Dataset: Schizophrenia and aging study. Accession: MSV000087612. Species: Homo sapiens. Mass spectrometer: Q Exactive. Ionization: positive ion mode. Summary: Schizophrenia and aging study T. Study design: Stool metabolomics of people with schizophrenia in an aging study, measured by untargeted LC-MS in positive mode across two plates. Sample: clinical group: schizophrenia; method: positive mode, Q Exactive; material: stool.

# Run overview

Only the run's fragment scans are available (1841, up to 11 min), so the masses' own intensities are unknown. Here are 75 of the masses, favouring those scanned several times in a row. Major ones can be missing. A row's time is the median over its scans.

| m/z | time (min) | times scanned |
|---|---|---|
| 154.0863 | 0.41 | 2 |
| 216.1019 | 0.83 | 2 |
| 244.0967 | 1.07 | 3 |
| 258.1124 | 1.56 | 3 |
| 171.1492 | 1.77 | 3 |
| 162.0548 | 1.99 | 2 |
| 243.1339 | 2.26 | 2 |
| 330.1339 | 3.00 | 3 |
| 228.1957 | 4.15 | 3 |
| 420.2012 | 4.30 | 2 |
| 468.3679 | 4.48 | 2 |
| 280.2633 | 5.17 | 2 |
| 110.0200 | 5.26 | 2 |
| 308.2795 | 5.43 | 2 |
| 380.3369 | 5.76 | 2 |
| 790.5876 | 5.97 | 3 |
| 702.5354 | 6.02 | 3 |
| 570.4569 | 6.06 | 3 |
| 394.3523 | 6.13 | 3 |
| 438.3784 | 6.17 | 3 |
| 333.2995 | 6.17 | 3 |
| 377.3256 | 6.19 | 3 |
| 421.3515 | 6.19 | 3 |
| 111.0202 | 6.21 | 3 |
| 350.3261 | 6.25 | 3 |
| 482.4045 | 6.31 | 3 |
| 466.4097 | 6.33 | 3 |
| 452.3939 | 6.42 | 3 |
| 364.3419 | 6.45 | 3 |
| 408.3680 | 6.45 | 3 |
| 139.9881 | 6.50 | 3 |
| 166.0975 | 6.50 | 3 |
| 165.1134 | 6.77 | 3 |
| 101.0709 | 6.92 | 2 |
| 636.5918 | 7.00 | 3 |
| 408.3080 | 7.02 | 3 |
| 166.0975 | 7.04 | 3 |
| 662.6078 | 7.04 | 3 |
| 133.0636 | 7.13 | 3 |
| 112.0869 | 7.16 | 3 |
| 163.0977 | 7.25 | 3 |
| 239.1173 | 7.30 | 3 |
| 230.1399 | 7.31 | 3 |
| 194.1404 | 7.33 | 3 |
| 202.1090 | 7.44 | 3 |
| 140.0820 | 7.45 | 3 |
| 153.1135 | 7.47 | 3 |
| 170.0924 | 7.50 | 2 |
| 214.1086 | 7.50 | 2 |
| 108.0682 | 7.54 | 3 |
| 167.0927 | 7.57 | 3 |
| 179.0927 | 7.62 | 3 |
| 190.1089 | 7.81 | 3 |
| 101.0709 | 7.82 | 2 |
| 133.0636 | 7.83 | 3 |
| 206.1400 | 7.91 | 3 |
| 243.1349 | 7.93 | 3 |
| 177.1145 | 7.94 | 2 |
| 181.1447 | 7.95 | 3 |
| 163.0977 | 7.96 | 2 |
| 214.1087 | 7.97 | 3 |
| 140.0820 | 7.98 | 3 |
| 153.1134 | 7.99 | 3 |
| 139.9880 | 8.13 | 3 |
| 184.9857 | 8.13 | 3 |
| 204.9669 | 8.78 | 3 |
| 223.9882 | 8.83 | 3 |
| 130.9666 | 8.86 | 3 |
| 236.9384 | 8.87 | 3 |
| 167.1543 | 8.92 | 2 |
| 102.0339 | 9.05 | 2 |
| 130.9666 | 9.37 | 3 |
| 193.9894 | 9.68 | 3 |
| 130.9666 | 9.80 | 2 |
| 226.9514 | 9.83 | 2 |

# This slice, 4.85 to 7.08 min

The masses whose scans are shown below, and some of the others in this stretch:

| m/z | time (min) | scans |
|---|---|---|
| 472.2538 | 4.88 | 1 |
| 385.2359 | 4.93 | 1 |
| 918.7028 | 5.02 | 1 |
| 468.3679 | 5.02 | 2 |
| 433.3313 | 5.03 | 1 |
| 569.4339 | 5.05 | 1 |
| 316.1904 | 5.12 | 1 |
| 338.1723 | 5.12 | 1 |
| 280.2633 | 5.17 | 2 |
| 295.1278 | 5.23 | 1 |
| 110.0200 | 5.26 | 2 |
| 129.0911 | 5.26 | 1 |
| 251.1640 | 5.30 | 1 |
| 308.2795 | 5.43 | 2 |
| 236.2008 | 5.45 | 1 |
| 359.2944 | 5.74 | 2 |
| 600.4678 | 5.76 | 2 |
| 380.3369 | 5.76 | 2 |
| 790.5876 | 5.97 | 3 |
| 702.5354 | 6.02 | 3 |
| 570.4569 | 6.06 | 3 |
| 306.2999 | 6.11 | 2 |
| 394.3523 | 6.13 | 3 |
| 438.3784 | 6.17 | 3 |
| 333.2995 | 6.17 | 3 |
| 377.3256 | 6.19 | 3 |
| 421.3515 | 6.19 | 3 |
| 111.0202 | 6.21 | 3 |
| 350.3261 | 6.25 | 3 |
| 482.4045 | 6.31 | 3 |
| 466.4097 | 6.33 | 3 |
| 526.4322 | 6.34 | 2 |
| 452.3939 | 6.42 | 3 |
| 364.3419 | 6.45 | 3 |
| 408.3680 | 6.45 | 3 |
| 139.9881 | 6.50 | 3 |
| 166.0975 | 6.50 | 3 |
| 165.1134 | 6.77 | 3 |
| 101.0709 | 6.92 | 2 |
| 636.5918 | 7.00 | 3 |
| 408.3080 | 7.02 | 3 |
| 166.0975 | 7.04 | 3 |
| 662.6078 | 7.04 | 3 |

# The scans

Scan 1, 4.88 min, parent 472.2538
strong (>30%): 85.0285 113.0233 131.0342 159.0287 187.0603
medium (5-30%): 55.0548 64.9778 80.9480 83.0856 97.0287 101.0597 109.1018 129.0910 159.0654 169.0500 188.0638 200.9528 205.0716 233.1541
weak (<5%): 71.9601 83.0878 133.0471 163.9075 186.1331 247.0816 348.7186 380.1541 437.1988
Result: Ion C23H38NO9+, likely [M+NH4]+ of C23H34O9; structure open.
Candidates for C23H34O9 [M+NH4]+, with the chance of each:
Hypolosidea, CC(=O)OC1C(OC23C=C(C)C4(CC4)C(C)(O)C2C(=O)C(C)(C)C3)OC(CO)C(O)C1O: 0.14
none of these: 0.86
Peaks:
247.0816: C10H15O7+
233.1541: C15H21O2+
205.0716: C8H13O6+
187.0603: C8H11O5+
169.0500: C8H9O4+
159.0654: C7H11O4+
159.0287: C6H7O5+
131.0342: C5H7O4+
129.0910: C7H13O2+
113.0233: C5H5O3+
109.1018: C8H13+
101.0597: C5H9O2+
97.0287: C5H5O2+
85.0285: C4H5O2+
83.0856: C6H11+
55.0548: C4H7+

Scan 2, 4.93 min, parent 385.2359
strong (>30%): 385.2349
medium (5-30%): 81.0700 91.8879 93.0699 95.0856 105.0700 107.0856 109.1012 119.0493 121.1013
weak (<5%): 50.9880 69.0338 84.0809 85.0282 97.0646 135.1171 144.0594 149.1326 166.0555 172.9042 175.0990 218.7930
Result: Low-mass fragments fit 149.1326 C11H17+, 135.1171 C10H15+, 121.1013 C9H13+, 109.1012 C8H13+, 107.0856 C8H11+, 105.0700 C8H9+, 97.0646 C6H9O+, 95.0856 C7H11+, 93.0699 C7H9+, 85.0282 C4H5O2+, 84.0809 C5H10N+, 81.0700 C6H9+, 69.0338 C4H5O+. No formula scored well. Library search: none.

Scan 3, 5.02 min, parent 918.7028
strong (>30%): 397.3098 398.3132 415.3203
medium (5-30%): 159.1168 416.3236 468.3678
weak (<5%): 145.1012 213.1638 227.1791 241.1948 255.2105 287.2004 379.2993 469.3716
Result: Ion C54H96NO10+, likely [2M+NH4]+ of C27H46O5; structure open. Class: Steroids and steroid derivatives. This ion alone may not settle the call.
Peaks:
468.3678: C27H50NO5+
415.3203: C27H43O3+
397.3098: C27H41O2+
379.2993: C27H39O+
227.1791: C17H23+
213.1638: C16H21+
159.1168: C12H15+
145.1012: C11H13+

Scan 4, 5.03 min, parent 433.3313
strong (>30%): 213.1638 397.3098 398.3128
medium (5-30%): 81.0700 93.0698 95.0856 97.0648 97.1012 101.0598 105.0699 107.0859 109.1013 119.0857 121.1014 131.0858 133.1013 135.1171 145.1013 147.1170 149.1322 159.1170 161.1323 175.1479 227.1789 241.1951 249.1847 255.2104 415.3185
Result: Elutes with scan 3, and the two masses fit one molecule, C27H46O5, as [2M+NH4]+ there and [M+H-H2O]+ here. Likely trihydroxycholestanoic acid, CC(CCCC(C)C1CCC2C3C(O)CC4CC(O)CCC4(C)C3CC(O)C12C)C(=O)O or a close isomer (C27H46O5, [M+H-H2O]+). Class: Steroids and steroid derivatives.
Candidates, with the chance of each:
trihydroxycholestanoic acid, CC(CCCC(C)C1CCC2C3C(O)CC4CC(O)CCC4(C)C3CC(O)C12C)C(=O)O as [M+H-H2O]+: 0.06
3beta,7alpha-Dihydroxy-5-cholestenoate, CC(CCCC(C)C1CCC2C3C(O)C=C4CC(O)CCC4(C)C3CCC12C)C(=O)O as [M+H]+: 0.04
3beta,4beta-dihydroxycholest-5-en-26-oate, CC(CCCC(C)C1CCC2C3CC=C4C(O)C(O)CCC4(C)C3CCC12C)C(=O)O as [M+H]+: 0.04
none of these: 0.86
Peaks:
397.3098: C27H41O2+ (2 H2O lost)
255.2104: C19H27+ (C8H18O4 lost)
249.1847: C16H25O2+ (C11H20O2 lost)
241.1951: C18H25+ (C9H20O4 lost)
227.1789: C17H23+
213.1638: C16H21+
175.1479: C13H19+
161.1323: C12H17+
159.1170: C12H15+
149.1322: C11H17+
147.1170: C11H15+
145.1013: C11H13+
135.1171: C10H15+
133.1013: C10H13+
131.0858: C10H11+
121.1014: C9H13+
119.0857: C9H11+
109.1013: C8H13+
107.0859: C8H11+
105.0699: C8H9+
101.0598: C5H9O2+
97.1012: C7H13+
97.0648: C6H9O+
95.0856: C7H11+
93.0698: C7H9+
81.0700: C6H9+

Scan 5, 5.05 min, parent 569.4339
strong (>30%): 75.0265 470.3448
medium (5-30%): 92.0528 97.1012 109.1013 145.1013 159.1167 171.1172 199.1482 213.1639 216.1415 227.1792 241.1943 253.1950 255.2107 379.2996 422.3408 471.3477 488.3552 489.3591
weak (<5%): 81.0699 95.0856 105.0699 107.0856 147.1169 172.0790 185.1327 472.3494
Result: Low-mass fragments fit 171.1172 C13H15+, 159.1167 C12H15+, 145.1013 C11H13+, 109.1013 C8H13+, 97.1012 C7H13+. Ranked ion formulas (unconfirmed): C32H61N2O4S+, score 0.12. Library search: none.

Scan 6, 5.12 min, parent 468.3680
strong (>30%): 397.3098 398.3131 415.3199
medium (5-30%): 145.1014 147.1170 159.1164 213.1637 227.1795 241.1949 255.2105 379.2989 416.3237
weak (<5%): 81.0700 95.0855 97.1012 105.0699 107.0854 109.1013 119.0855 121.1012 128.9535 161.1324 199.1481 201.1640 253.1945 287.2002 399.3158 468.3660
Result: Appears at about the same time as scan 4, and together they fit one molecule, C27H46O5, as [M+H-H2O]+ there and [M+NH4]+ here. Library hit: trihydroxycholestanoic acid; C27H46O5; [M+NH4]+; C12C(O)CC3CC(O)CCC3(C)C1CC(O)C1(C)C(C(C)CCCC(C)C(=O)O)CCC21.
Peaks:
468.3660: C27H50NO5+ (precursor)
415.3199: C27H43O3+ (2 H2O + NH3 lost)
397.3098: C27H41O2+
379.2989: C27H39O+
255.2105: C19H27+
253.1945: C19H25+
241.1949: C18H25+
227.1795: C17H23+
213.1637: C16H21+
201.1640: C15H21+
199.1481: C15H19+
161.1324: C12H17+
159.1164: C12H15+
147.1170: C11H15+
145.1014: C11H13+
121.1012: C9H13+
119.0855: C9H11+
109.1013: C8H13+
107.0854: C8H11+
105.0699: C8H9+
97.1012: C7H13+
95.0855: C7H11+
81.0700: C6H9+

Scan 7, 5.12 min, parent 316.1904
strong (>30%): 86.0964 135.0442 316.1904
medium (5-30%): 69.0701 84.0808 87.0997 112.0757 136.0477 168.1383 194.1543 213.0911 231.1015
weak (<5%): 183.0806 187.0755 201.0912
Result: Level 3: C19H25NO3 | [M+H]+ | piperettine or isomer | O=C(CCCCC=Cc1ccc2c(c1)OCO2)N1CCCCC1.
Peaks:
316.1904: C19H26NO3+ (precursor)
231.1015: C14H15O3+ (C5H11N lost)
213.0911: C14H13O2+ (C5H13NO lost)
194.1543: C12H20NO+ (C7H6O2 lost)
187.0755: C12H11O2+ (C7H15NO lost)
135.0442: C8H7O2+ (C11H19NO lost)
112.0757: C6H10NO+
86.0964: C5H12N+
84.0808: C5H10N+

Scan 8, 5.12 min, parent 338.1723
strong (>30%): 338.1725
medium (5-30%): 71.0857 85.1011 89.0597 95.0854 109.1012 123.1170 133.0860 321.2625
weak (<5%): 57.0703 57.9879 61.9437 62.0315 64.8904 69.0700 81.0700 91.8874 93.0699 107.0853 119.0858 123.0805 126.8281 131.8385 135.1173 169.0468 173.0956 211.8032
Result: Appears at about the same time as scan 7, and the two masses fit one molecule, C19H25NO3, as [M+H]+ there and [M+Na]+ here. From this scan alone: Low-mass fragments fit 135.1173 C10H15+, 133.0860 C6H13O3+, 123.1170 C9H15+, 123.0805 C8H11O+, 119.0858 C9H11+, 109.1012 C8H13+, 107.0853 C8H11+, 95.0854 C7H11+, 93.0699 C7H9+, 89.0597 C4H9O2+, 85.1011 C6H13+, 81.0700 C6H9+, 71.0857 C5H11+, 69.0700 C5H9+, 57.0703 C4H9+. Ranked ion formulas (unconfirmed): C14H29NO6P+, score 0.20. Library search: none.

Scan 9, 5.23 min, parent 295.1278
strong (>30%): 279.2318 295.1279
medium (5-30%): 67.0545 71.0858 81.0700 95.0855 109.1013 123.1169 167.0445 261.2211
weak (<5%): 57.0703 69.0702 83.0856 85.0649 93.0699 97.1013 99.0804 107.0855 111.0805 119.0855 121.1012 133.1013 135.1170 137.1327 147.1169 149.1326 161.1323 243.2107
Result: Low-mass fragments fit 137.1327 C10H17+, 135.1170 C10H15+, 133.1013 C10H13+, 123.1169 C9H15+, 121.1012 C9H13+, 119.0855 C9H11+, 111.0805 C7H11O+, 109.1013 C8H13+, 107.0855 C8H11+, 99.0804 C6H11O+, 97.1013 C7H13+, 95.0855 C7H11+, 93.0699 C7H9+, 85.0649 C5H9O+, 83.0856 C6H11+, 81.0700 C6H9+, 71.0858 C5H11+, 69.0702 C5H9+, 67.0545 C5H7+, 57.0703 C4H9+. No formula scored well. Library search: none.

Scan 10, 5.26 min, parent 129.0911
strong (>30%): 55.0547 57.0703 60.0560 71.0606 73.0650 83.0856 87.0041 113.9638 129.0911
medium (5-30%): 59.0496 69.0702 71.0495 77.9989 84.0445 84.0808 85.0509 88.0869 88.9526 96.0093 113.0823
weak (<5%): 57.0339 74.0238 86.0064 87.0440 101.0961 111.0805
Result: Best ion formula, uncertain: C7H13O2+. Possibly formed in the source.
Peaks:
129.0911: C7H13O2+ (precursor)
111.0805: C7H11O+ (H2O lost)
101.0961: C6H13O+ (CO lost)
87.0440: C4H7O2+ (C3H6 lost)
83.0856: C6H11+ (CH2O2 lost)
73.0650: C4H9O+ (C3H4O lost)
71.0495: C4H7O+ (C3H6O lost)
69.0702: C5H9+ (C2H4O2 lost)
59.0496: C3H7O+ (C4H6O lost)
57.0703: C4H9+ (C3H4O2 lost)
55.0547: C4H7+ (C3H6O2 lost)

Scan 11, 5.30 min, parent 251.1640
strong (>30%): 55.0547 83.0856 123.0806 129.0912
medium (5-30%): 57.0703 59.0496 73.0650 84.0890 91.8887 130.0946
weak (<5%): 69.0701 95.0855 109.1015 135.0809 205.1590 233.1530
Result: Level 2: Gemfibrozil | C15H22O3 | [M+H]+ | Cc1ccc(C)c(OCCCC(C)(C)C(=O)O)c1 No standard was run, so an isomer is possible.
Peaks:
205.1590: C14H21O+ (CH2O2 lost)
129.0912: C7H13O2+ (*CCCC(C)(C)C(=O)O)
123.0806: C8H11O+ (*Oc1cc(C)ccc1C)
83.0856: C6H11+ (C9H12O3 lost)
73.0650: C4H9O+ (C11H14O2 lost)
59.0496: C3H7O+ (C12H16O2 lost)
57.0703: C4H9+ (C11H14O3 lost)
55.0547: C4H7+ (C11H16O3 lost)

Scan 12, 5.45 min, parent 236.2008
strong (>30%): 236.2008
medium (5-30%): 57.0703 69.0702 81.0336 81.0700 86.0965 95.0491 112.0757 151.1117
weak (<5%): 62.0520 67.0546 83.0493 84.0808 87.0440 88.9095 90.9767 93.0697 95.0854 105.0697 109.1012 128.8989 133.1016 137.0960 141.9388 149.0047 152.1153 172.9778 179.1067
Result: Likely the lipid FA 10:2 amide of piperidine (C15H25NO, [M+H]+).
Peaks:
236.2008: C15H26NO+ (precursor)
151.1117: C10H15O+ (C5H11N lost)
137.0960: C9H13O+ (C6H13N lost)
133.1016: C10H13+ (C5H13NO lost)
112.0757: C6H10NO+ (C9H16 lost)
109.1012: C8H13+ (C7H13NO lost)
105.0697: C8H9+ (C7H17NO lost)
95.0854: C7H11+ (C8H15NO lost)
95.0491: C6H7O+ (C9H19N lost)
93.0697: C7H9+ (C8H17NO lost)
86.0965: C5H12N+ (C10H14O lost)
84.0808: C5H10N+ (C10H16O lost)
83.0493: C5H7O+ (C10H19N lost)
81.0700: C6H9+ (C9H17NO lost)
81.0336: C5H5O+ (C10H21N lost)
69.0702: C5H9+ (C10H17NO lost)
67.0546: C5H7+ (C10H19NO lost)
57.0703: C4H9+ (C11H17NO lost)

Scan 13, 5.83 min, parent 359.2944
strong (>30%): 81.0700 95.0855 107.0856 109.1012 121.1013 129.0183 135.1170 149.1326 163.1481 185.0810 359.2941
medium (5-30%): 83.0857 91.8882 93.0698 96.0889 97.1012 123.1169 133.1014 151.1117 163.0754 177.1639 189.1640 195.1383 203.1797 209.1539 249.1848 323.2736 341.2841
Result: Tentatively Lithocholic acid, CC(CCC(=O)O)C1CCC2C3CCC4CC(O)CCC4(C)C3CCC12C (C24H40O3, [M+H-H2O]+).
Candidates for C24H40O3 [M+H-H2O]+, with the chance of each:
Lithocholic acid, CC(CCC(=O)O)C1CCC2C3CCC4CC(O)CCC4(C)C3CCC12C: 0.58
CC(CCC(=O)O)C1CCC2C3CCC4CCCC(O)C4(C)C3CCC12C: 0.04
7alpha-Hydroxy-5beta-cholan-24-oic Acid, CC(CCC(=O)O)C1CCC2C3C(O)CC4CCCCC4(C)C3CCC12C: 0.03
none of these: 0.35
Peaks:
359.2941: C24H39O2+ (precursor)
341.2841: C24H37O+ (H2O lost)
323.2736: C24H35+ (2 H2O lost)
249.1848: C16H25O2+ (C8H14 lost)
209.1539: C13H21O2+ (C11H18 lost)
203.1797: C15H23+ (C9H16O2 lost)
195.1383: C12H19O2+ (C12H20 lost)
189.1640: C14H21+ (C10H18O2 lost)
177.1639: C13H21+ (C11H18O2 lost)
163.1481: C12H19+ (C12H20O2 lost)
163.0754: C10H11O2+ (C14H28 lost)
151.1117: C10H15O+
149.1326: C11H17+
135.1170: C10H15+
133.1014: C10H13+
123.1169: C9H15+
121.1013: C9H13+
109.1012: C8H13+
107.0856: C8H11+
97.1012: C7H13+
95.0855: C7H11+
93.0698: C7H9+
83.0857: C6H11+
81.0700: C6H9+

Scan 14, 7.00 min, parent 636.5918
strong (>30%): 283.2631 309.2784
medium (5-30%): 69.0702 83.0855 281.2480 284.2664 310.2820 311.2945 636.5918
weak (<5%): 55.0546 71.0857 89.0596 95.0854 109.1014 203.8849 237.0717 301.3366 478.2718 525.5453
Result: Ion C40H78NO4+, likely [M]+ of C40H78NO4; structure open. Class: Fatty Acyls.
Candidates for C40H78NO4 [M]+, with the chance of each:
CCCCCCCCC=CCCCCCCCC(=O)OCC[N+](C)(C)CCOC(=O)CCCCCCCCCCCCCCC (in silico): 0.21
none of these: 0.79
Peaks:
636.5918: C40H78NO4+ (precursor)
311.2945: C20H39O2+
309.2784: C20H37O2+
283.2631: C18H35O2+
281.2480: C18H33O2+
95.0854: C7H11+
83.0855: C6H11+
71.0857: C5H11+
69.0702: C5H9+

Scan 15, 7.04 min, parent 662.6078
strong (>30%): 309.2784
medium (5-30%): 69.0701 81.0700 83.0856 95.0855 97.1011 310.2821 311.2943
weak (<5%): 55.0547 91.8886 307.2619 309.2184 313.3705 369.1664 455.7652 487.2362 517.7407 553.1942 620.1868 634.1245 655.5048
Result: [M]+ of C42H80NO4; a weak lead is dimethyl-bis[2-[(Z)-octadec-9-enoyl]oxyethyl]azanium, CCCCCCCCC=CCCCCCCCC(=O)OCC[N+](C)(C)CCOC(=O)CCCCCCCC=CCCCCCCCC or something close to it.
Peaks:
311.2943: C20H39O2+
309.2784: C20H37O2+
97.1011: C7H13+
95.0855: C7H11+
83.0856: C6H11+
81.0700: C6H9+
69.0701: C5H9+
55.0547: C4H7+

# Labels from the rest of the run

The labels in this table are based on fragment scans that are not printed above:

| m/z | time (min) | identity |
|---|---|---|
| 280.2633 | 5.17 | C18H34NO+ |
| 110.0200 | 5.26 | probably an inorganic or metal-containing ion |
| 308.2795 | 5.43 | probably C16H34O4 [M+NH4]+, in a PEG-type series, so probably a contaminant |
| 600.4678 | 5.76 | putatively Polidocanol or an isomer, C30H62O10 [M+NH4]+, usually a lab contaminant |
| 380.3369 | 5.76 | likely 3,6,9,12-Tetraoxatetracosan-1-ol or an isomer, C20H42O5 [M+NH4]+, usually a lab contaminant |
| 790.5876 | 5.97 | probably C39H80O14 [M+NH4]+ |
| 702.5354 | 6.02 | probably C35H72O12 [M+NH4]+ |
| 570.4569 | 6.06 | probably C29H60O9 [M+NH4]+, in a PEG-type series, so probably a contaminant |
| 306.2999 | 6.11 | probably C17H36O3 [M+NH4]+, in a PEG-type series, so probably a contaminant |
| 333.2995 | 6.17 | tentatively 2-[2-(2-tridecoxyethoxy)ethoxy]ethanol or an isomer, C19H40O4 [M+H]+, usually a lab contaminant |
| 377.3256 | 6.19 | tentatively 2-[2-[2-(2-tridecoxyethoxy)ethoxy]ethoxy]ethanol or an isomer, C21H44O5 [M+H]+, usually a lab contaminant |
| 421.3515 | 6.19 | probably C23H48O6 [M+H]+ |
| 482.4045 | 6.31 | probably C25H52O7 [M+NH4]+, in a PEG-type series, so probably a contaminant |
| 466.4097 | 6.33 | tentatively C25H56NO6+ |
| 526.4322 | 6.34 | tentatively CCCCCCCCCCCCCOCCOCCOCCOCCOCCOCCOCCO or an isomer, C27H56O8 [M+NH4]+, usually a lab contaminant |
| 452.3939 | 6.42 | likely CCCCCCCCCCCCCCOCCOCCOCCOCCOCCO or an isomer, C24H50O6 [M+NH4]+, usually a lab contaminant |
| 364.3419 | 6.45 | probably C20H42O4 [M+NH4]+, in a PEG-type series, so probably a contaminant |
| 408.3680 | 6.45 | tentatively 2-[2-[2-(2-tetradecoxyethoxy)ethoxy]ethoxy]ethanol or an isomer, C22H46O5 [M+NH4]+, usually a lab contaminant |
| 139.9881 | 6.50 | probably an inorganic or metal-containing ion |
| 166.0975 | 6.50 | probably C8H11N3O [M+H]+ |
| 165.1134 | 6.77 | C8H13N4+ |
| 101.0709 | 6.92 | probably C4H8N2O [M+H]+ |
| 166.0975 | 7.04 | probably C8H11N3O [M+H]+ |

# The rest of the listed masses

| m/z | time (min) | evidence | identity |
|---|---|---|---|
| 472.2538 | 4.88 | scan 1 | probably C23H34O9 [M+NH4]+ |
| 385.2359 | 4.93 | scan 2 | not assigned |
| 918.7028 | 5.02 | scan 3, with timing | probably [2M+NH4]+ of the molecule that gives 468.3679 (putatively trihydroxycholestanoic acid) |
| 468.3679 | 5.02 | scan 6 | putatively trihydroxycholestanoic acid, C27H46O5 [M+NH4]+ |
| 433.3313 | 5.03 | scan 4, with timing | probably [M+H-H2O]+ of the molecule that gives 468.3679 (putatively trihydroxycholestanoic acid) |
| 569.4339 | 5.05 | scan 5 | not assigned |
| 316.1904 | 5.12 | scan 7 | tentatively piperettine or an isomer, C19H25NO3 [M+H]+ |
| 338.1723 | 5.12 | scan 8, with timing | probably [M+Na]+ of the molecule that gives 316.1904 (tentatively piperettine or an isomer) |
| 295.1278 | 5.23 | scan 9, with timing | probably [M+2Na-H]+ of the molecule that gives 251.1640 (putatively Gemfibrozil) |
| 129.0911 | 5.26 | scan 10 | tentatively C7H13O2+ |
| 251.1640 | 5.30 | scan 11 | putatively Gemfibrozil, C15H22O3 [M+H]+ |
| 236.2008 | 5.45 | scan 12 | likely FA 10:2 amide of piperidine, C15H25NO [M+H]+ |
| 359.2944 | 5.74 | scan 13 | tentatively Lithocholic acid, C24H40O3 [M+H-H2O]+ |
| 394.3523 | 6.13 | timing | probably [M+NH4]+ of the molecule that gives 377.3256 (C21H44O5), usually a lab contaminant |
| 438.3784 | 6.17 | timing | probably [M+NH4]+ of the molecule that gives 421.3515 (C23H48O6) |
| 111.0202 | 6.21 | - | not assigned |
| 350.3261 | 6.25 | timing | probably [M+NH4]+ of the molecule that gives 333.2995 (tentatively 2-[2-(2-tridecoxyethoxy)ethoxy]ethanol or an isomer), usually a lab contaminant |
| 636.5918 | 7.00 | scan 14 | probably C40H78NO4 [M]+ |
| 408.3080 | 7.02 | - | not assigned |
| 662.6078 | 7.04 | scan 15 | tentatively dimethyl-bis[2-[(Z)-octadec-9-enoyl]oxyethyl]azanium or an isomer, C42H80NO4 [M]+, usually a lab contaminant |

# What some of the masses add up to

- At 5.02 min, 3 masses probably come from one molecule, putatively trihydroxycholestanoic acid (C27H46O5): 468.3679 [M+NH4]+, 433.3313 [M+H-H2O]+ and 918.7028 [2M+NH4]+.
- At 5.12 min, 2 masses probably come from one molecule, tentatively piperettine or an isomer (C19H25NO3): 316.1904 [M+H]+ and 338.1723 [M+Na]+.
- At 5.30 min, 2 masses probably come from one molecule, putatively Gemfibrozil (C15H22O3): 251.1640 [M+H]+ and 295.1278 [M+2Na-H]+.
- At 6.17 min, 2 masses probably come from one molecule, tentatively 2-[2-(2-tridecoxyethoxy)ethoxy]ethanol or an isomer (C19H40O4), usually a lab contaminant: 333.2995 [M+H]+ and 350.3261 [M+NH4]+.
- At 6.19 min, 2 masses probably come from one molecule, tentatively 2-[2-[2-(2-tridecoxyethoxy)ethoxy]ethoxy]ethanol or an isomer (C21H44O5), usually a lab contaminant: 377.3256 [M+H]+ and 394.3523 [M+NH4]+.
- At 6.19 min, 2 masses probably come from one molecule, C23H48O6: 421.3515 [M+H]+ and 438.3784 [M+NH4]+.